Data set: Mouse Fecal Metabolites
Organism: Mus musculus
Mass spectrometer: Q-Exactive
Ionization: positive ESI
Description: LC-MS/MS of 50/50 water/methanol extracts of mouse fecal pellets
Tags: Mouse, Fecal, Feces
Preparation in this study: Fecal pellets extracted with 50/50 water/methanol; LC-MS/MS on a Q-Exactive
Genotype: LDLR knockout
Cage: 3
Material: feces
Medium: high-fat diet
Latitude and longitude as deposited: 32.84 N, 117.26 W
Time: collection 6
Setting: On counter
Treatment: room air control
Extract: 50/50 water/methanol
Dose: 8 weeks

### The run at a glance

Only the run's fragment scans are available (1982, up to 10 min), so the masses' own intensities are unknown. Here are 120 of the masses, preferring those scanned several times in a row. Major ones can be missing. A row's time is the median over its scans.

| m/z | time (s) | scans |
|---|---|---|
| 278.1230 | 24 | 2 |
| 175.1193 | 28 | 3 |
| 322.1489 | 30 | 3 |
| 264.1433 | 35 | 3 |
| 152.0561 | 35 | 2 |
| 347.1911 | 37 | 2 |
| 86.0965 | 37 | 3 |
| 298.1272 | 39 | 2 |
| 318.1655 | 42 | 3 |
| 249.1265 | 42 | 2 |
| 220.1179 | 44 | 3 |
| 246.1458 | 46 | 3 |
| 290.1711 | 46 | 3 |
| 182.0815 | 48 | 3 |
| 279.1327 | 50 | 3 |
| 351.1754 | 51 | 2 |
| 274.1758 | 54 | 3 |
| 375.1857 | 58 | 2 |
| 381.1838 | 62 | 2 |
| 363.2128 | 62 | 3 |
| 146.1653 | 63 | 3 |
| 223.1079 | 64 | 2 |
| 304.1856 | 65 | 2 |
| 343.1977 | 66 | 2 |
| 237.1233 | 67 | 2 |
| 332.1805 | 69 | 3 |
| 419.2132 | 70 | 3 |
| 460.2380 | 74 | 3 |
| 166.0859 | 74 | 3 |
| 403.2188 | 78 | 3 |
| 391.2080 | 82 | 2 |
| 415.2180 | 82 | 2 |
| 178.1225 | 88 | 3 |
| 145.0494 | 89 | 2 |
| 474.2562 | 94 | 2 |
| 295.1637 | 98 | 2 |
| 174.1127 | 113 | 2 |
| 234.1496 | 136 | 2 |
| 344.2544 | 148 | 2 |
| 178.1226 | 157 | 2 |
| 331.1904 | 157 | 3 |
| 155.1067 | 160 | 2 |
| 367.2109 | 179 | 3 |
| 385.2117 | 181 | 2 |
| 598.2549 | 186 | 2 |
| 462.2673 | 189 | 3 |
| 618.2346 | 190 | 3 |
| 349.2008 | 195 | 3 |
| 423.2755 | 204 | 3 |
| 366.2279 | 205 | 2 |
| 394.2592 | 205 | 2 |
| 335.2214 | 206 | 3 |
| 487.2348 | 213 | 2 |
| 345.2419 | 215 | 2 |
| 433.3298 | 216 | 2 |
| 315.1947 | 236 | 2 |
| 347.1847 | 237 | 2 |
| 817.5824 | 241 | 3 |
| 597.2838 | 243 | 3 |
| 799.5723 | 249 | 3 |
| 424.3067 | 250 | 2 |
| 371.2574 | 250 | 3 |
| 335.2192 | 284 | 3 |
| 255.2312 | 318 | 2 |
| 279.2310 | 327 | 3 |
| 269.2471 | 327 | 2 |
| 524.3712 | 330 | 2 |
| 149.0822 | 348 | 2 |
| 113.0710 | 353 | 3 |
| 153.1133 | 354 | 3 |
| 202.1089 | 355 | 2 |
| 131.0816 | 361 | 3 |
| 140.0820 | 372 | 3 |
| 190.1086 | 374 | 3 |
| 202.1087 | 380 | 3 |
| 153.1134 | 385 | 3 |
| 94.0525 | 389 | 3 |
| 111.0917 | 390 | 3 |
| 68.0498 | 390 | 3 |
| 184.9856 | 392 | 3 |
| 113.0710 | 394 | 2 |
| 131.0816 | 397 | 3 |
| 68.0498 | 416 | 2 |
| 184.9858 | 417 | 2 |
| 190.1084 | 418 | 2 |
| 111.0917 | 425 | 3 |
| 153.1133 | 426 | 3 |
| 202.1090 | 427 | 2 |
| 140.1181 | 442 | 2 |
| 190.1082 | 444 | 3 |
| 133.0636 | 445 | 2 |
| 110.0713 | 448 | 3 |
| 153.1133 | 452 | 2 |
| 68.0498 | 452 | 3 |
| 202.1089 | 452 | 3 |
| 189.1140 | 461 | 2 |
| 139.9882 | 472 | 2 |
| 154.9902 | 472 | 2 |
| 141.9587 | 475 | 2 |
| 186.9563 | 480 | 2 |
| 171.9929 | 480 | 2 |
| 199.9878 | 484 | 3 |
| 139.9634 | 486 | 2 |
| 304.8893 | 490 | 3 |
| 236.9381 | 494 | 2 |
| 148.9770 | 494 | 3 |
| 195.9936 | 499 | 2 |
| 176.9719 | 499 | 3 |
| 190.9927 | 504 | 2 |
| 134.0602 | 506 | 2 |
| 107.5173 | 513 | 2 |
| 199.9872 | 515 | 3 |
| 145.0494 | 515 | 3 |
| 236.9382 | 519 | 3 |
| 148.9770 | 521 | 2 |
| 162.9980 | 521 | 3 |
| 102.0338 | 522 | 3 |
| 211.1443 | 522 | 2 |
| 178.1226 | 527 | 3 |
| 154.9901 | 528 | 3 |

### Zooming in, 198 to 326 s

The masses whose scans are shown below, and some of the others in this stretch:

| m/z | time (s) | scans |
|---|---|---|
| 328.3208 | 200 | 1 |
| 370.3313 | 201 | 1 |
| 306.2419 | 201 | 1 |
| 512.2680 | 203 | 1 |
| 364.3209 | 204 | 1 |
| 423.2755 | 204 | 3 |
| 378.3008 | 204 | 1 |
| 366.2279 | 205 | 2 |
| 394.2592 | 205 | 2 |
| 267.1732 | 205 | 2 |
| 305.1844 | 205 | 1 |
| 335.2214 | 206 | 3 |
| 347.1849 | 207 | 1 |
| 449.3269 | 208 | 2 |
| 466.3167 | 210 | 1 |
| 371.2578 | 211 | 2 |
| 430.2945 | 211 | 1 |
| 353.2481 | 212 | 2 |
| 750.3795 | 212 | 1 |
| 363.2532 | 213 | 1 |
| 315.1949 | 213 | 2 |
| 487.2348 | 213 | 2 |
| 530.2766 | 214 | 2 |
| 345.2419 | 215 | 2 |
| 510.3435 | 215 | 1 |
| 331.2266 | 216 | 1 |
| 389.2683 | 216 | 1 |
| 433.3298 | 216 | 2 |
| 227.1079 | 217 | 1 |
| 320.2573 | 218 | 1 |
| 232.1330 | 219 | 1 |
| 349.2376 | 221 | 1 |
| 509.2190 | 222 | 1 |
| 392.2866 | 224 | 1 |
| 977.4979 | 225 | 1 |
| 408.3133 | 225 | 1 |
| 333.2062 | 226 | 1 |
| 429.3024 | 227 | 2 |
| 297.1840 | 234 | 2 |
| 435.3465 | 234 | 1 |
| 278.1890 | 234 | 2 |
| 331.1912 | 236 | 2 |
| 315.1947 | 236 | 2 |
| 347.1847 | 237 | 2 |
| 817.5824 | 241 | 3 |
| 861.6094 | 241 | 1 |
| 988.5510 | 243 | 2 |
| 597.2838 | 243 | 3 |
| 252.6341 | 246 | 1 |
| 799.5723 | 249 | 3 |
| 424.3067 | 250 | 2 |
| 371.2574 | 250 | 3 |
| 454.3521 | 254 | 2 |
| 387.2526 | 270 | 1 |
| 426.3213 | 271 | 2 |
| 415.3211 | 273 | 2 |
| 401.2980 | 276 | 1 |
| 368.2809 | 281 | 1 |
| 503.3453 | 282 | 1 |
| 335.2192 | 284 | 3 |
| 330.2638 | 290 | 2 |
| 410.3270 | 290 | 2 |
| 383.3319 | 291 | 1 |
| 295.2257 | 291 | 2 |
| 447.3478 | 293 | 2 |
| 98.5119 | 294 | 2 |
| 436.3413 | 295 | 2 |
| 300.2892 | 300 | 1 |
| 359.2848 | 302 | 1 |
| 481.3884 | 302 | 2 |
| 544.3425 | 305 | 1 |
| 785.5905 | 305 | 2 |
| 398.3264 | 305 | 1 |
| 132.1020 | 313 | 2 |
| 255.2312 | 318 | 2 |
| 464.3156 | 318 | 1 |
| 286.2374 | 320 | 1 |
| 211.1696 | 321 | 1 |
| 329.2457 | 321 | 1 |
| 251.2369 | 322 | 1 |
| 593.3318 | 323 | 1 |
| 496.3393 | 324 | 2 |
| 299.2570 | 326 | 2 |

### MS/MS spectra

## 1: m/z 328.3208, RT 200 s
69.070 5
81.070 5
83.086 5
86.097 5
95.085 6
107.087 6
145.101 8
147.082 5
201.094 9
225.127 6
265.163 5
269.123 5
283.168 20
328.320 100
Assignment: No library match. No confident formula. Small ions: 107.087 C8H11+, 95.085 C7H11+, 86.097 C5H12N+, 83.086 C6H11+, 81.070 C6H9+, 69.070 C5H9+.

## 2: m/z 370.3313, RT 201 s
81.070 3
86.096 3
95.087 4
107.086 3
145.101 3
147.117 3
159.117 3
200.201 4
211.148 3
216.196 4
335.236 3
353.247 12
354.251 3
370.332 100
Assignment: Ion formula C22H44NO3+; adduct and structure open. A better scan would help confirm this.
Annotated peaks: 370.332 C22H44NO3+ (precursor) | 216.196 C12H26NO2+ (loss of C10H18O) | 200.201 C12H26NO+ (loss of C10H18O2) | 159.117 C12H15+ | 147.117 C11H15+ | 145.101 C11H13+ | 107.086 C8H11+ | 95.087 C7H11+ | 86.096 C5H12N+ | 81.070 C6H9+

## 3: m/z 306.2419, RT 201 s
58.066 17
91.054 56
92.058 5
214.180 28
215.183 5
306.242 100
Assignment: C19H32NO2+; most likely C19H32NO2 as [M]+. No structure assigned. Likely class: Benzene and substituted derivatives.
Ranked candidates for C19H32NO2 [M]+: C[N+](C)(CCCCCCCCCC(=O)O)Cc1ccccc1 (in silico), p=0.21 | other, p=0.79
Annotated peaks: 306.242 C19H32NO2+ (precursor) | 214.180 C12H24NO2+ (loss of C7H8) | 91.054 C7H7+ | 58.066 C3H8N+

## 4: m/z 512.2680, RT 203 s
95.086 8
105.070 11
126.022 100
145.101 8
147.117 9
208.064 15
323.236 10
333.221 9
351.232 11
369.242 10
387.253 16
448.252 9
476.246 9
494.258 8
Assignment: Level 3: related to the [M+H-2H2O]+ ion of taurohyocholic acid, CC(CCC(=O)NCCS(=O)(=O)O)C1CCC2C3C(O)C(O)C4CC(O)CCC4(C)C3CCC12C, with +O2 (+31.9898 Da). That gives C26H42NO7S+. The scaffold is a hypothesis.
Annotated peaks: 494.258 C26H40NO6S+ (loss of H2O) | 387.253 C24H35O4+ (loss of C2H7NO3S) | 369.242 C24H33O3+ | 351.232 C24H31O2+ | 208.064 C7H14NO4S+ | 147.117 C11H15+ | 145.101 C11H13+ | 126.022 C2H8NO3S+ | 105.070 C8H9+ | 95.086 C7H11+

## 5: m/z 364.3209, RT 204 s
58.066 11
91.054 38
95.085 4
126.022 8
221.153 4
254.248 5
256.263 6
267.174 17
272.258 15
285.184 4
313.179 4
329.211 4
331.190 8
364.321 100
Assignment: Ion formula C23H42NO2+; adduct and structure open.
Ranked candidates for C23H42NO2 [M]+: benzoxonium chloride, CCCCCCCCCCCC[N+](CCO)(CCO)Cc1ccccc1, p=0.06 | C[N+](C)(CCCCCCCCCCCCC(O)CO)Cc1ccccc1 (in silico), p=0.06 | other, p=0.88
Annotated peaks: 364.321 C23H42NO2+ (precursor) | 272.258 C16H34NO2+ (loss of C7H8) | 256.263 C16H34NO+ (loss of C7H8O) | 254.248 C16H32NO+ (loss of C7H10O) | 221.153 C14H21O2+ (loss of C9H21N) | 95.085 C7H11+ | 91.054 C7H7+ | 58.066 C3H8N+

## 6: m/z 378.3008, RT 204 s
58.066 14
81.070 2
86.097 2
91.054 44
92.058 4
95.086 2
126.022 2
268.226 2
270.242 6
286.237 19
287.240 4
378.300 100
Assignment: Ion formula C23H40NO3+; adduct and structure open.
Annotated peaks: 378.300 C23H40NO3+ (precursor) | 286.237 C16H32NO3+ (loss of C7H8) | 270.242 C16H32NO2+ (loss of C7H8O) | 268.226 C16H30NO2+ (loss of C7H10O) | 95.086 C7H11+ | 91.054 C7H7+ | 86.097 C5H12N+ | 81.070 C6H9+ | 58.066 C3H8N+

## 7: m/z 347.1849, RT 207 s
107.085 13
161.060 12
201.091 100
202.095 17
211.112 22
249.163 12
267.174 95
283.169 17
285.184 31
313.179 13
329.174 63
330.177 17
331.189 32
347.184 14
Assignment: Ion formula C20H27O5+; adduct and structure open.
Annotated peaks: 347.184 C20H27O5+ (precursor) | 329.174 C20H25O4+ (loss of H2O) | 285.184 C19H25O2+ (loss of CH2O3) | 283.169 C19H23O2+ (loss of CH2O2 + H2O) | 267.174 C19H23O+ (loss of CH4O4) | 249.163 C19H21+ | 211.112 C15H15O+ (loss of C5H12O4) | 201.091 C13H13O2+ (loss of C7H14O3) | 161.060 C10H9O2+ (loss of C10H18O3) | 107.085 C8H11+

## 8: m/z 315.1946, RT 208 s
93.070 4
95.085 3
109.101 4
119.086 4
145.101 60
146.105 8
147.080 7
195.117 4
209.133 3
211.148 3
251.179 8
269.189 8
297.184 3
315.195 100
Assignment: Ion formula C20H27O3+; adduct and structure open.
Annotated peaks: 315.195 C20H27O3+ (precursor) | 297.184 C20H25O2+ (loss of H2O) | 269.189 C19H25O+ (loss of CH2O2) | 251.179 C19H23+ (loss of CH2O2 + H2O) | 211.148 C16H19+ (loss of C4H8O3) | 209.133 C16H17+ (loss of C4H10O3) | 195.117 C15H15+ (loss of C5H12O3) | 147.080 C10H11O+ (loss of C10H16O2) | 145.101 C11H13+ (loss of C9H14O3) | 119.086 C9H11+ (loss of C11H16O3) | 109.101 C8H13+ | 95.085 C7H11+ | 93.070 C7H9+

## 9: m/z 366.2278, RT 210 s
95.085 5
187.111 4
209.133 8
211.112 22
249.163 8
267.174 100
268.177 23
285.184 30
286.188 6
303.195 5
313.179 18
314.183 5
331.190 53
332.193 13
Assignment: C20H32NO5+; most likely C20H28O5 as [M+NH4]+. No structure assigned. Likely class: Prenol lipids.
Annotated peaks: 331.190 C20H27O4+ (loss of H2O + NH3) | 313.179 C20H25O3+ (loss of 2 H2O + NH3) | 303.195 C19H27O3+ (loss of CH5NO2) | 285.184 C19H25O2+ | 267.174 C19H23O+ | 249.163 C19H21+ | 187.111 C13H15O+ (loss of C7H17NO4) | 95.085 C7H11+

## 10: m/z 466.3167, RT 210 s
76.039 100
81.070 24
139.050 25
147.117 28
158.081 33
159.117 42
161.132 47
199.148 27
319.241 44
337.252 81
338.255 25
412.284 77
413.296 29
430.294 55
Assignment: Tentatively glycohyocholic acid, CC(CCC(=O)NCC(=O)O)C1CCC2C3C(O)C(O)C4CC(O)CCC4(C)C3CCC12C (C26H43NO6, [M+H]+). Likely class: Steroids and steroid derivatives.
Ranked candidates for C26H43NO6 [M+H]+: glycohyocholic acid, CC(CCC(=O)NCC(=O)O)C1CCC2C3C(O)C(O)C4CC(O)CCC4(C)C3CCC12C, p=0.67 | other, p=0.33
Annotated peaks: 430.294 C26H40NO4+ (loss of 2 H2O) | 412.284 C26H38NO3+ (loss of 3 H2O) | 337.252 C24H33O+ | 319.241 C24H31+ | 199.148 C15H19+ | 161.132 C12H17+ | 159.117 C12H15+ | 158.081 C7H12NO3+ | 147.117 C11H15+ | 81.070 C6H9+ | 76.039 C2H6NO2+

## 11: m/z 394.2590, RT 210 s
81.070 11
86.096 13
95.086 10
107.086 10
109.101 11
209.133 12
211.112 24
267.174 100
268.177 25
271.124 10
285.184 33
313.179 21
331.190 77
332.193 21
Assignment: Ion formula C22H36NO5+; adduct and structure open. Likely class: Prenol lipids.
Annotated peaks: 331.190 C20H27O4+ | 313.179 C20H25O3+ | 285.184 C19H25O2+ | 267.174 C19H23O+ | 211.112 C15H15O+ | 209.133 C16H17+ | 109.101 C8H13+ | 107.086 C8H11+ | 95.086 C7H11+ | 81.070 C6H9+

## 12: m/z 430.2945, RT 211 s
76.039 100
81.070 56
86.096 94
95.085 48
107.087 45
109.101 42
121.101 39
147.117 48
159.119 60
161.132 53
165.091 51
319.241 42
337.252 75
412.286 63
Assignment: Appears at about the same time as scan 10, and together they fit one molecule, C26H43NO6, as [M+H]+ there and [M+H-2H2O]+ here. The ion is then C26H40NO4+.
Annotated peaks: 412.286 C26H38NO3+ (loss of H2O) | 337.252 C24H33O+ (loss of C2H7NO3) | 319.241 C24H31+ | 165.091 C10H13O2+ | 161.132 C12H17+ | 147.117 C11H15+ | 121.101 C9H13+ | 109.101 C8H13+ | 107.087 C8H11+ | 95.085 C7H11+ | 86.096 C5H12N+ | 81.070 C6H9+ | 76.039 C2H6NO2+

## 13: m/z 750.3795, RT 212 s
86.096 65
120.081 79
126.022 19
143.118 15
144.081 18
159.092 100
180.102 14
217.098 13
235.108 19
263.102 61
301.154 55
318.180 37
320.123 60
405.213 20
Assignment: C38H52N7O9+; most likely C38H51N7O9 as [M+H]+. No structure assigned. Likely class: Polypeptides.
Annotated peaks: 318.180 C17H24N3O3+ | 301.154 C17H21N2O3+ | 235.108 C12H15N2O3+ | 217.098 C12H13N2O2+ | 180.102 C10H14NO2+ | 159.092 C10H11N2+ | 144.081 C10H10N+ | 143.118 C7H15N2O+ | 120.081 C8H10N+ | 86.096 C5H12N+

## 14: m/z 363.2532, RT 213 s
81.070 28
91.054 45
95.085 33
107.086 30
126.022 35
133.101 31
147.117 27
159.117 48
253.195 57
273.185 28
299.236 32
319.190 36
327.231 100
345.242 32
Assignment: Ion formula C22H35O4+; adduct and structure open. Likely class: Steroids and steroid derivatives.
Annotated peaks: 345.242 C22H33O3+ (loss of H2O) | 327.231 C22H31O2+ (loss of 2 H2O) | 319.190 C19H27O4+ (loss of C3H8) | 299.236 C21H31O+ (loss of CH2O2 + H2O) | 273.185 C18H25O2+ (loss of C4H10O2) | 253.195 C19H25+ | 159.117 C12H15+ | 147.117 C11H15+ | 133.101 C10H13+ | 107.086 C8H11+ | 95.085 C7H11+ | 91.054 C7H7+ | 81.070 C6H9+

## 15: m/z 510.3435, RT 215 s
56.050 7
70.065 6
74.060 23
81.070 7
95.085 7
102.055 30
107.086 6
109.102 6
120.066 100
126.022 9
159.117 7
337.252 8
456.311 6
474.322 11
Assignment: C28H48NO7+; most likely C28H47NO7 as [M+H]+. No structure assigned. Likely class: Steroids and steroid derivatives.
Ranked candidates for C28H47NO7 [M+H]+: Thr-bMCA, CC(O)C(NC(=O)CCC(C)C1CCC2C3C(O)C(O)C4CC(O)CCC4(C)C3CCC12C)C(=O)O (in silico), p=0.04 | Thr-CA, CC(O)C(NC(=O)CCC(C)C1CCC2C3C(O)CC4CC(O)CCC4(C)C3CC(O)C12C)C(=O)O, p=0.03 | CC(CCC(=O)NC(CCO)C(=O)O)C1CCC2C3C(O)C(O)C4CC(O)CCC4(C)C3CCC12C (in silico), p=0.03 | other, p=0.90
Annotated peaks: 474.322 C28H44NO5+ (loss of 2 H2O) | 456.311 C28H42NO4+ (loss of 3 H2O) | 159.117 C12H15+ | 120.066 C4H10NO3+ | 109.102 C8H13+ | 107.086 C8H11+ | 102.055 C4H8NO2+ | 95.085 C7H11+ | 81.070 C6H9+ | 74.060 C3H8NO+ | 70.065 C4H8N+ | 56.050 C3H6N+

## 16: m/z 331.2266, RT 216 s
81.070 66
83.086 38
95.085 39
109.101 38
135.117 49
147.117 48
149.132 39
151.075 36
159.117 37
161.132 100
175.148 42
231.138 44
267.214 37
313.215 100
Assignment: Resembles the [M+H-H2O]+ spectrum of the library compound (CC(CC(=O)O)C1CCC2C3CC(O)C4CC(O)CCC4(C)C3CCC12C, m/z 361.2737); the precursor differs by -C2H6. Ion formula C21H31O3+. The link is tentative.
Annotated peaks: 313.215 C21H29O2+ (loss of H2O) | 231.138 C15H19O2+ (loss of C6H12O) | 175.148 C13H19+ (loss of C8H12O3) | 161.132 C12H17+ (loss of C9H14O3) | 159.117 C12H15+ (loss of C9H16O3) | 151.075 C9H11O2+ (loss of C12H20O) | 149.132 C11H17+ (loss of C10H14O3) | 147.117 C11H15+ (loss of C10H16O3) | 135.117 C10H15+ (loss of C11H16O3) | 109.101 C8H13+ | 95.085 C7H11+

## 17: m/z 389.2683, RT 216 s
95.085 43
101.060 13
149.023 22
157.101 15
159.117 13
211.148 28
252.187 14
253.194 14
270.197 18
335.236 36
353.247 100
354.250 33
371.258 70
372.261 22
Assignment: Ion formula C24H37O4+; adduct and structure open. Likely class: Steroids and steroid derivatives.
Annotated peaks: 371.258 C24H35O3+ (loss of H2O) | 353.247 C24H33O2+ (loss of 2 H2O) | 335.236 C24H31O+ (loss of 3 H2O) | 253.194 C19H25+ (loss of C5H12O4) | 211.148 C16H19+ (loss of C8H18O4) | 159.117 C12H15+ | 157.101 C12H13+ | 149.023 C8H5O3+ | 101.060 C5H9O2+ | 95.085 C7H11+

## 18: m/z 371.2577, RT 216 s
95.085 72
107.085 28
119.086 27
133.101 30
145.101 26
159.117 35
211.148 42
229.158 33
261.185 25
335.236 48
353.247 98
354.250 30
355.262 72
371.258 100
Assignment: Ion formula C24H35O3+; adduct and structure open. Likely class: Steroids and steroid derivatives.
Annotated peaks: 371.258 C24H35O3+ (precursor) | 353.247 C24H33O2+ (loss of H2O) | 335.236 C24H31O+ (loss of 2 H2O) | 261.185 C17H25O2+ (loss of C7H10O) | 229.158 C16H21O+ (loss of C8H14O2) | 211.148 C16H19+ (loss of C8H16O3) | 159.117 C12H15+ | 145.101 C11H13+ | 133.101 C10H13+ | 119.086 C9H11+ | 107.085 C8H11+ | 95.085 C7H11+

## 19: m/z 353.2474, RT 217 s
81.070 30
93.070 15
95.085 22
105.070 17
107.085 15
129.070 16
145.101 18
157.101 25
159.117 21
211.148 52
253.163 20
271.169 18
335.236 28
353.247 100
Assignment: Ion formula C24H33O2+; adduct and structure open. Likely class: Steroids and steroid derivatives. May be an in-source fragment.
Annotated peaks: 353.247 C24H33O2+ (precursor) | 335.236 C24H31O+ (loss of H2O) | 271.169 C18H23O2+ (loss of C6H10) | 211.148 C16H19+ (loss of C8H14O2) | 159.117 C12H15+ (loss of C12H18O2) | 157.101 C12H13+ (loss of C12H20O2) | 145.101 C11H13+ | 129.070 C10H9+ | 107.085 C8H11+ | 105.070 C8H9+ | 95.085 C7H11+ | 93.070 C7H9+ | 81.070 C6H9+

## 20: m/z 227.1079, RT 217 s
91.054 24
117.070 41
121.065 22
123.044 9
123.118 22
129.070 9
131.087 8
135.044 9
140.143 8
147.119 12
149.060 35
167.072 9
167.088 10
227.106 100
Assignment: Ion formula C15H15O2+; adduct and structure open.
Ranked candidates for C15H14O2 [M+H]+: Pinosylvin methyl ether, COc1cc(O)cc(C=Cc2ccccc2)c1, p=0.10 | other, p=0.90
Annotated peaks: 227.106 C15H15O2+ (precursor) | 149.060 C9H9O2+ (loss of C6H6) | 135.044 C8H7O2+ (loss of C7H8) | 129.070 C10H9+ (loss of C5H6O2) | 123.044 C7H7O2+ (loss of C8H8) | 121.065 C8H9O+ (loss of C7H6O) | 117.070 C9H9+ (loss of C6H6O2) | 91.054 C7H7+ (loss of C8H8O2)

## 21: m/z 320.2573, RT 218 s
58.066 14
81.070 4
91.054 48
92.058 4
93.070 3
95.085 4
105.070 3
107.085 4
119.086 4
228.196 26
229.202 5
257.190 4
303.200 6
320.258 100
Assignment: C20H34NO2+; most likely C20H34NO2 as [M]+. No structure assigned.
Ranked candidates for C20H34NO2 [M]+: C[N+](C)(CCCCCCCCCCC(=O)O)Cc1ccccc1 (in silico), p=0.17 | other, p=0.83
Annotated peaks: 320.258 C20H34NO2+ (precursor) | 257.190 C18H25O+ | 228.196 C13H26NO2+ (loss of C7H8) | 119.086 C9H11+ | 107.085 C8H11+ | 105.070 C8H9+ | 95.085 C7H11+ | 93.070 C7H9+ | 91.054 C7H7+ | 81.070 C6H9+ | 58.066 C3H8N+

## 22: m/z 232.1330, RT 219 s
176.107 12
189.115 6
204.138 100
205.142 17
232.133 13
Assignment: Ion formula C14H18NO2+; adduct and structure open.
Annotated peaks: 232.133 C14H18NO2+ (precursor) | 204.138 C13H18NO+ (loss of CO) | 176.107 C11H14NO+ (loss of C3H4O)

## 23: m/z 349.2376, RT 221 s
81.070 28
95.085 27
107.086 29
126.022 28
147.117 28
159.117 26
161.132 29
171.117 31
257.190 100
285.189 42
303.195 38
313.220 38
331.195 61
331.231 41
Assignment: Ion formula C21H33O4+; adduct and structure open.
Ranked candidates: Alfadolone, CC12CC(=O)C3C(CCC4CC(O)CCC43C)C1CCC2C(=O)CO as [M+H]+, p=0.24 | CC(=O)C1(O)CCC2C3CCC4CC(O)CCC4(C)C3C(=O)CC21C as [M+H]+, p=0.11 | CC12CCCCC1CCC1C2C2CC3(C(O)O2)C(C(=O)CO)CCC13 as [M+H]+, p=0.07 | CC12CCC(O)CC1CCC1C2C(O)CC2(C)C1CCC2(O)C(=O)CO as [M+H-H2O]+, p=0.07 | CC(=O)C1CCC2C3CCC4CC(O)C(O)CC4(C)C3C(=O)CC12C as [M+H]+, p=0.05 | other, p=0.46
Annotated peaks: 303.195 C19H27O3+ (loss of C2H6O) | 257.190 C18H25O+ (loss of C3H8O3) | 171.117 C13H15+ (loss of C8H18O4) | 161.132 C12H17+ (loss of C9H16O4) | 159.117 C12H15+ (loss of C9H18O4) | 147.117 C11H15+ | 107.086 C8H11+ | 95.085 C7H11+ | 81.070 C6H9+

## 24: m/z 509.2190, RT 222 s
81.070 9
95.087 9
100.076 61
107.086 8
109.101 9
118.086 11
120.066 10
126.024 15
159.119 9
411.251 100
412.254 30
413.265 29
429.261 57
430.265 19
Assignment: C24H38NaO8S+; most likely C24H38O8S as [M+Na]+. No structure assigned. Likely class: Steroids and steroid derivatives.
Ranked candidates for C24H38O8S [M+Na]+: CC(CCC(=O)O)C1CCC2C3C(OS(=O)(=O)O)CC4CC(=O)CCC4(C)C3CC(O)C12C, p=0.07 | CC(CCC(=O)O)C1CCC2C3C(O)CC4CC(OS(=O)(=O)O)CCC4(C)C3CC(=O)C12C (in silico), p=0.04 | other, p=0.89
Annotated peaks: 429.261 C24H38NaO5+ (loss of SO3) | 413.265 C24H38NaO4+ (loss of O4S) | 411.251 C24H36NaO4+ (loss of H2O4S) | 159.119 C9H19S+ | 109.101 C8H13+ | 107.086 C8H11+ | 95.087 C7H11+ | 81.070 C6H9+

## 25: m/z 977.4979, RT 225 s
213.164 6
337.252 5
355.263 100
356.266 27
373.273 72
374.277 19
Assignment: Ion formula C48H81O16S2+; adduct and structure open. Likely class: Steroids and steroid derivatives.
Ranked candidates for C24H40O8S [2M+H]+: Cholic acid 3-sulfate, CC(CCC(=O)O)C1CCC2C3C(O)CC4CC(OS(=O)(=O)O)CCC4(C)C3CC(O)C12C, p=0.13 | other, p=0.87
Annotated peaks: 373.273 C24H37O3+ | 355.263 C24H35O2+ | 337.252 C24H33O+ | 213.164 C16H21+

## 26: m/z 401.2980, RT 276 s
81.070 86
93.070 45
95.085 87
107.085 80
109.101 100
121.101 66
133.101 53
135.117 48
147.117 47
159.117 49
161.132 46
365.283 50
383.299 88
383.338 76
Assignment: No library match. No confident formula. Small ions: 161.132 C12H17+, 159.117 C12H15+, 147.117 C11H15+, 135.117 C10H15+, 133.101 C10H13+, 121.101 C9H13+, 109.101 C8H13+, 107.085 C8H11+, 95.085 C7H11+, 93.070 C7H9+, 81.070 C6H9+.

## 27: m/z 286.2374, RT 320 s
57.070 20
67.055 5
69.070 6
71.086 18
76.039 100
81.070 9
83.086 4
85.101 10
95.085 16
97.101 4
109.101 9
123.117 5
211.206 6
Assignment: [M+H]+, C16H31NO3, CCCCCCCCCCCCCC(=O)NCC(=O)O, Gly-C14:0 [level 2] Chain, branch and double-bond positions are not determined. Class: Organic acids and derivatives / Carboxylic acids and derivatives.
Annotated peaks: 123.117 C9H15+ (loss of C7H17NO3) | 109.101 C8H13+ (loss of C8H19NO3) | 97.101 C7H13+ (loss of C9H19NO3) | 95.085 C7H11+ (loss of C9H21NO3) | 85.101 C6H13+ | 83.086 C6H11+ | 81.070 C6H9+ | 76.039 C2H6NO2+ | 71.086 C5H11+ | 69.070 C5H9+ | 67.055 C5H7+ | 57.070 C4H9+

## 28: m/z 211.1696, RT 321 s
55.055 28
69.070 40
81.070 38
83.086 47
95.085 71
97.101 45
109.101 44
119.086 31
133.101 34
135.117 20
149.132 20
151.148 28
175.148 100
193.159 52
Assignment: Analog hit: 12-Hydroxy lauric acid | O=C(O)CCCCCCCCCCCO | [M+H-H2O]+ | delta +12.0000 | +C. That gives C13H23O2+. The formula is firmer than the structure.
Annotated peaks: 193.159 C13H21O+ (loss of H2O) | 175.148 C13H19+ (loss of 2 H2O) | 151.148 C11H19+ (loss of C2H4O2) | 149.132 C11H17+ (loss of C2H6O2) | 135.117 C10H15+ (loss of C3H8O2) | 133.101 C10H13+ | 109.101 C8H13+ (loss of C5H10O2) | 97.101 C7H13+ (loss of C6H10O2) | 95.085 C7H11+ (loss of C6H12O2) | 83.086 C6H11+ (loss of C7H12O2) | 81.070 C6H9+ (loss of C7H14O2) | 69.070 C5H9+ (loss of C8H14O2) | 55.055 C4H7+ (loss of C9H16O2)

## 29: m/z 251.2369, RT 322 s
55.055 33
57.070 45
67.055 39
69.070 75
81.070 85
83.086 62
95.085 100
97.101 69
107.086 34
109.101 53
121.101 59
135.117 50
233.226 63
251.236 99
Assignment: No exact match. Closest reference: FA 18:1 ([M+H-H2O]+ 265.2526), shifted by -14.0157 (-CH2). Ion formula C17H31O+.
Annotated peaks: 251.236 C17H31O+ (precursor) | 233.226 C17H29+ (loss of H2O) | 135.117 C10H15+ (loss of C7H16O) | 121.101 C9H13+ (loss of C8H18O) | 109.101 C8H13+ (loss of C9H18O) | 107.086 C8H11+ (loss of C9H20O) | 97.101 C7H13+ (loss of C10H18O) | 95.085 C7H11+ (loss of C10H20O) | 83.086 C6H11+ (loss of C11H20O) | 81.070 C6H9+ (loss of C11H22O) | 69.070 C5H9+ (loss of C12H22O) | 67.055 C5H7+ (loss of C12H24O) | 57.070 C4H9+ (loss of C13H22O) | 55.055 C4H7+ (loss of C13H24O)

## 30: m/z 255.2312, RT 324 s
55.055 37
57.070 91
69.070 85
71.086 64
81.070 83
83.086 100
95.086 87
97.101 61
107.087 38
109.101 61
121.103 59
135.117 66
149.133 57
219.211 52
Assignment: Ion formula C16H31O2+; adduct and structure open. Likely class: Fatty Acyls.
Annotated peaks: 219.211 C16H27+ (loss of 2 H2O) | 135.117 C10H15+ | 109.101 C8H13+ (loss of C8H18O2) | 107.087 C8H11+ | 97.101 C7H13+ (loss of C9H18O2) | 95.086 C7H11+ (loss of C9H20O2) | 83.086 C6H11+ (loss of C10H20O2) | 81.070 C6H9+ (loss of C10H22O2) | 71.086 C5H11+ (loss of C11H20O2) | 69.070 C5H9+ (loss of C11H22O2) | 57.070 C4H9+ (loss of C12H22O2) | 55.055 C4H7+

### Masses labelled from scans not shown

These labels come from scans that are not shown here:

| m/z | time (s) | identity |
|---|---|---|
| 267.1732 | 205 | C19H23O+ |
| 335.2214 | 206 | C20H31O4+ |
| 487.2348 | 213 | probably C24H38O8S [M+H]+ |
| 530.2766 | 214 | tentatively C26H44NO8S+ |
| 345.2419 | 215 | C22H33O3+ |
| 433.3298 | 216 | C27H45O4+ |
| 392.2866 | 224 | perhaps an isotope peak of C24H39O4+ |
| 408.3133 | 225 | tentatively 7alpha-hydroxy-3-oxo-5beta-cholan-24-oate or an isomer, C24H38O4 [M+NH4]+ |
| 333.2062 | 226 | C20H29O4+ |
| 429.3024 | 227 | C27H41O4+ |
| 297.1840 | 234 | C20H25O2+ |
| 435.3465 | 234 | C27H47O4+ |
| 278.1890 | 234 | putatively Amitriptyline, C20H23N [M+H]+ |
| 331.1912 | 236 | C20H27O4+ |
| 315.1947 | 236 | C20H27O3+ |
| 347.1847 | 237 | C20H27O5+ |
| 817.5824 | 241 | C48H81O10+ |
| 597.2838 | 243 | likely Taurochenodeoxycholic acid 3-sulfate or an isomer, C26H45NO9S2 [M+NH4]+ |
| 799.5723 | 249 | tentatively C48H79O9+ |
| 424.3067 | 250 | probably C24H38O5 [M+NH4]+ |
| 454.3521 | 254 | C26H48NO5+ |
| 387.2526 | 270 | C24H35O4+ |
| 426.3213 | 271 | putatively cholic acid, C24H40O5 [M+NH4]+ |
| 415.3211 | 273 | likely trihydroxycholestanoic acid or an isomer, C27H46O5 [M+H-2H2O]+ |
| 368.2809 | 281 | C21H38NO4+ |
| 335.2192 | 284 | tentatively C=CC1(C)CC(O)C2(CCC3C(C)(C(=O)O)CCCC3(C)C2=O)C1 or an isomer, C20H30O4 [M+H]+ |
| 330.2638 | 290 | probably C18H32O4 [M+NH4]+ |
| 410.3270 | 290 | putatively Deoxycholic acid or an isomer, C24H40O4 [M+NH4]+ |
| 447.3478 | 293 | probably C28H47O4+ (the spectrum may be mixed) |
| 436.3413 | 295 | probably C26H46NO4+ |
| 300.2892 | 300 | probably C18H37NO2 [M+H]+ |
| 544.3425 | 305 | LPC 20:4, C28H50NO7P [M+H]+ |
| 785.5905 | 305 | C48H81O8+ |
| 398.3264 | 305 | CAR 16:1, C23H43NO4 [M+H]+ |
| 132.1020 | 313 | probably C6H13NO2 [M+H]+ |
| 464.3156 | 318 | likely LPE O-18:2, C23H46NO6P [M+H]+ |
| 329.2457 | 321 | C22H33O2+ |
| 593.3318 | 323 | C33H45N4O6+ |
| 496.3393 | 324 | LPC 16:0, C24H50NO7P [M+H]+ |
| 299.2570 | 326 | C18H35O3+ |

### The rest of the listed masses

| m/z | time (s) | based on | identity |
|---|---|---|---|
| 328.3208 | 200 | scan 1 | not assigned |
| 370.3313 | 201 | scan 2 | probably C22H44NO3+ |
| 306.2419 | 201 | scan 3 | probably C19H32NO2 [M]+ |
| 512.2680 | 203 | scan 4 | C26H42NO7S+ |
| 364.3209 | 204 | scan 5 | C23H42NO2+ |
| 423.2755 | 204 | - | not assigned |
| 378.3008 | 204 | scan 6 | C23H40NO3+ |
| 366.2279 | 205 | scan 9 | probably C20H28O5 [M+NH4]+ |
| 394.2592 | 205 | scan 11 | C22H36NO5+ |
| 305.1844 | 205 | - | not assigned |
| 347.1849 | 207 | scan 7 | C20H27O5+ |
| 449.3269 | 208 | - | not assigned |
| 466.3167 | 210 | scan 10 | tentatively glycohyocholic acid, C26H43NO6 [M+H]+ |
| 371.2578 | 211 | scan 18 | C24H35O3+ |
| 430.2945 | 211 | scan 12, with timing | probably [M+H-2H2O]+ of the molecule that gives 466.3167 (tentatively glycohyocholic acid) |
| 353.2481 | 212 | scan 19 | C24H33O2+ |
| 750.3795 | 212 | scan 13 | probably C38H51N7O9 [M+H]+ |
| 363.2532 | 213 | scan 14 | C22H35O4+ |
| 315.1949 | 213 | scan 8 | C20H27O3+ |
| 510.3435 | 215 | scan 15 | probably C28H47NO7 [M+H]+ |
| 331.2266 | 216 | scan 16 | C21H31O3+ |
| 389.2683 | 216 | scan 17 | C24H37O4+ |
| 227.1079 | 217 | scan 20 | C15H15O2+ |
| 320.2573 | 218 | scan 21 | probably C20H34NO2 [M]+ |
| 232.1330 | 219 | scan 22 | C14H18NO2+ |
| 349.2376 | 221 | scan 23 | C21H33O4+ |
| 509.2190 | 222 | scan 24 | probably C24H38O8S [M+Na]+ |
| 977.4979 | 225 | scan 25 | C48H81O16S2+ |
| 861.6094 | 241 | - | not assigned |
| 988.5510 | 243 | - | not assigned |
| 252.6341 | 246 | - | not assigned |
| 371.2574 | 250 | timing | probably [M+H-2H2O]+ of the molecule that gives 424.3067 (C24H38O5) |
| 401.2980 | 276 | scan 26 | not assigned |
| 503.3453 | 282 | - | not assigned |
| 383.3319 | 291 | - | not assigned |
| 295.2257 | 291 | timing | probably [M+H-H2O]+ of the molecule that gives 330.2638 (C18H32O4) |
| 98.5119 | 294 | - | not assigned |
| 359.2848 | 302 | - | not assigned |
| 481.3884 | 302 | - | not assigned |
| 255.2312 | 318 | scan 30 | C16H31O2+ |
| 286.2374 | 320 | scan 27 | putatively Gly-C14:0 or an isomer, C16H31NO3 [M+H]+ |
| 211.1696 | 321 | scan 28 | C13H23O2+ |
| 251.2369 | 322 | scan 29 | C17H31O+ |

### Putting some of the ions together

- At 210 s, 2 masses probably come from one molecule, tentatively glycohyocholic acid (C26H43NO6): 466.3167 [M+H]+ and 430.2945 [M+H-2H2O]+.
- At 250 s, 2 masses probably come from one molecule, C24H38O5: 424.3067 [M+NH4]+ and 371.2574 [M+H-2H2O]+.
- At 290 s, 2 masses probably come from one molecule, C18H32O4: 330.2638 [M+NH4]+ and 295.2257 [M+H-H2O]+.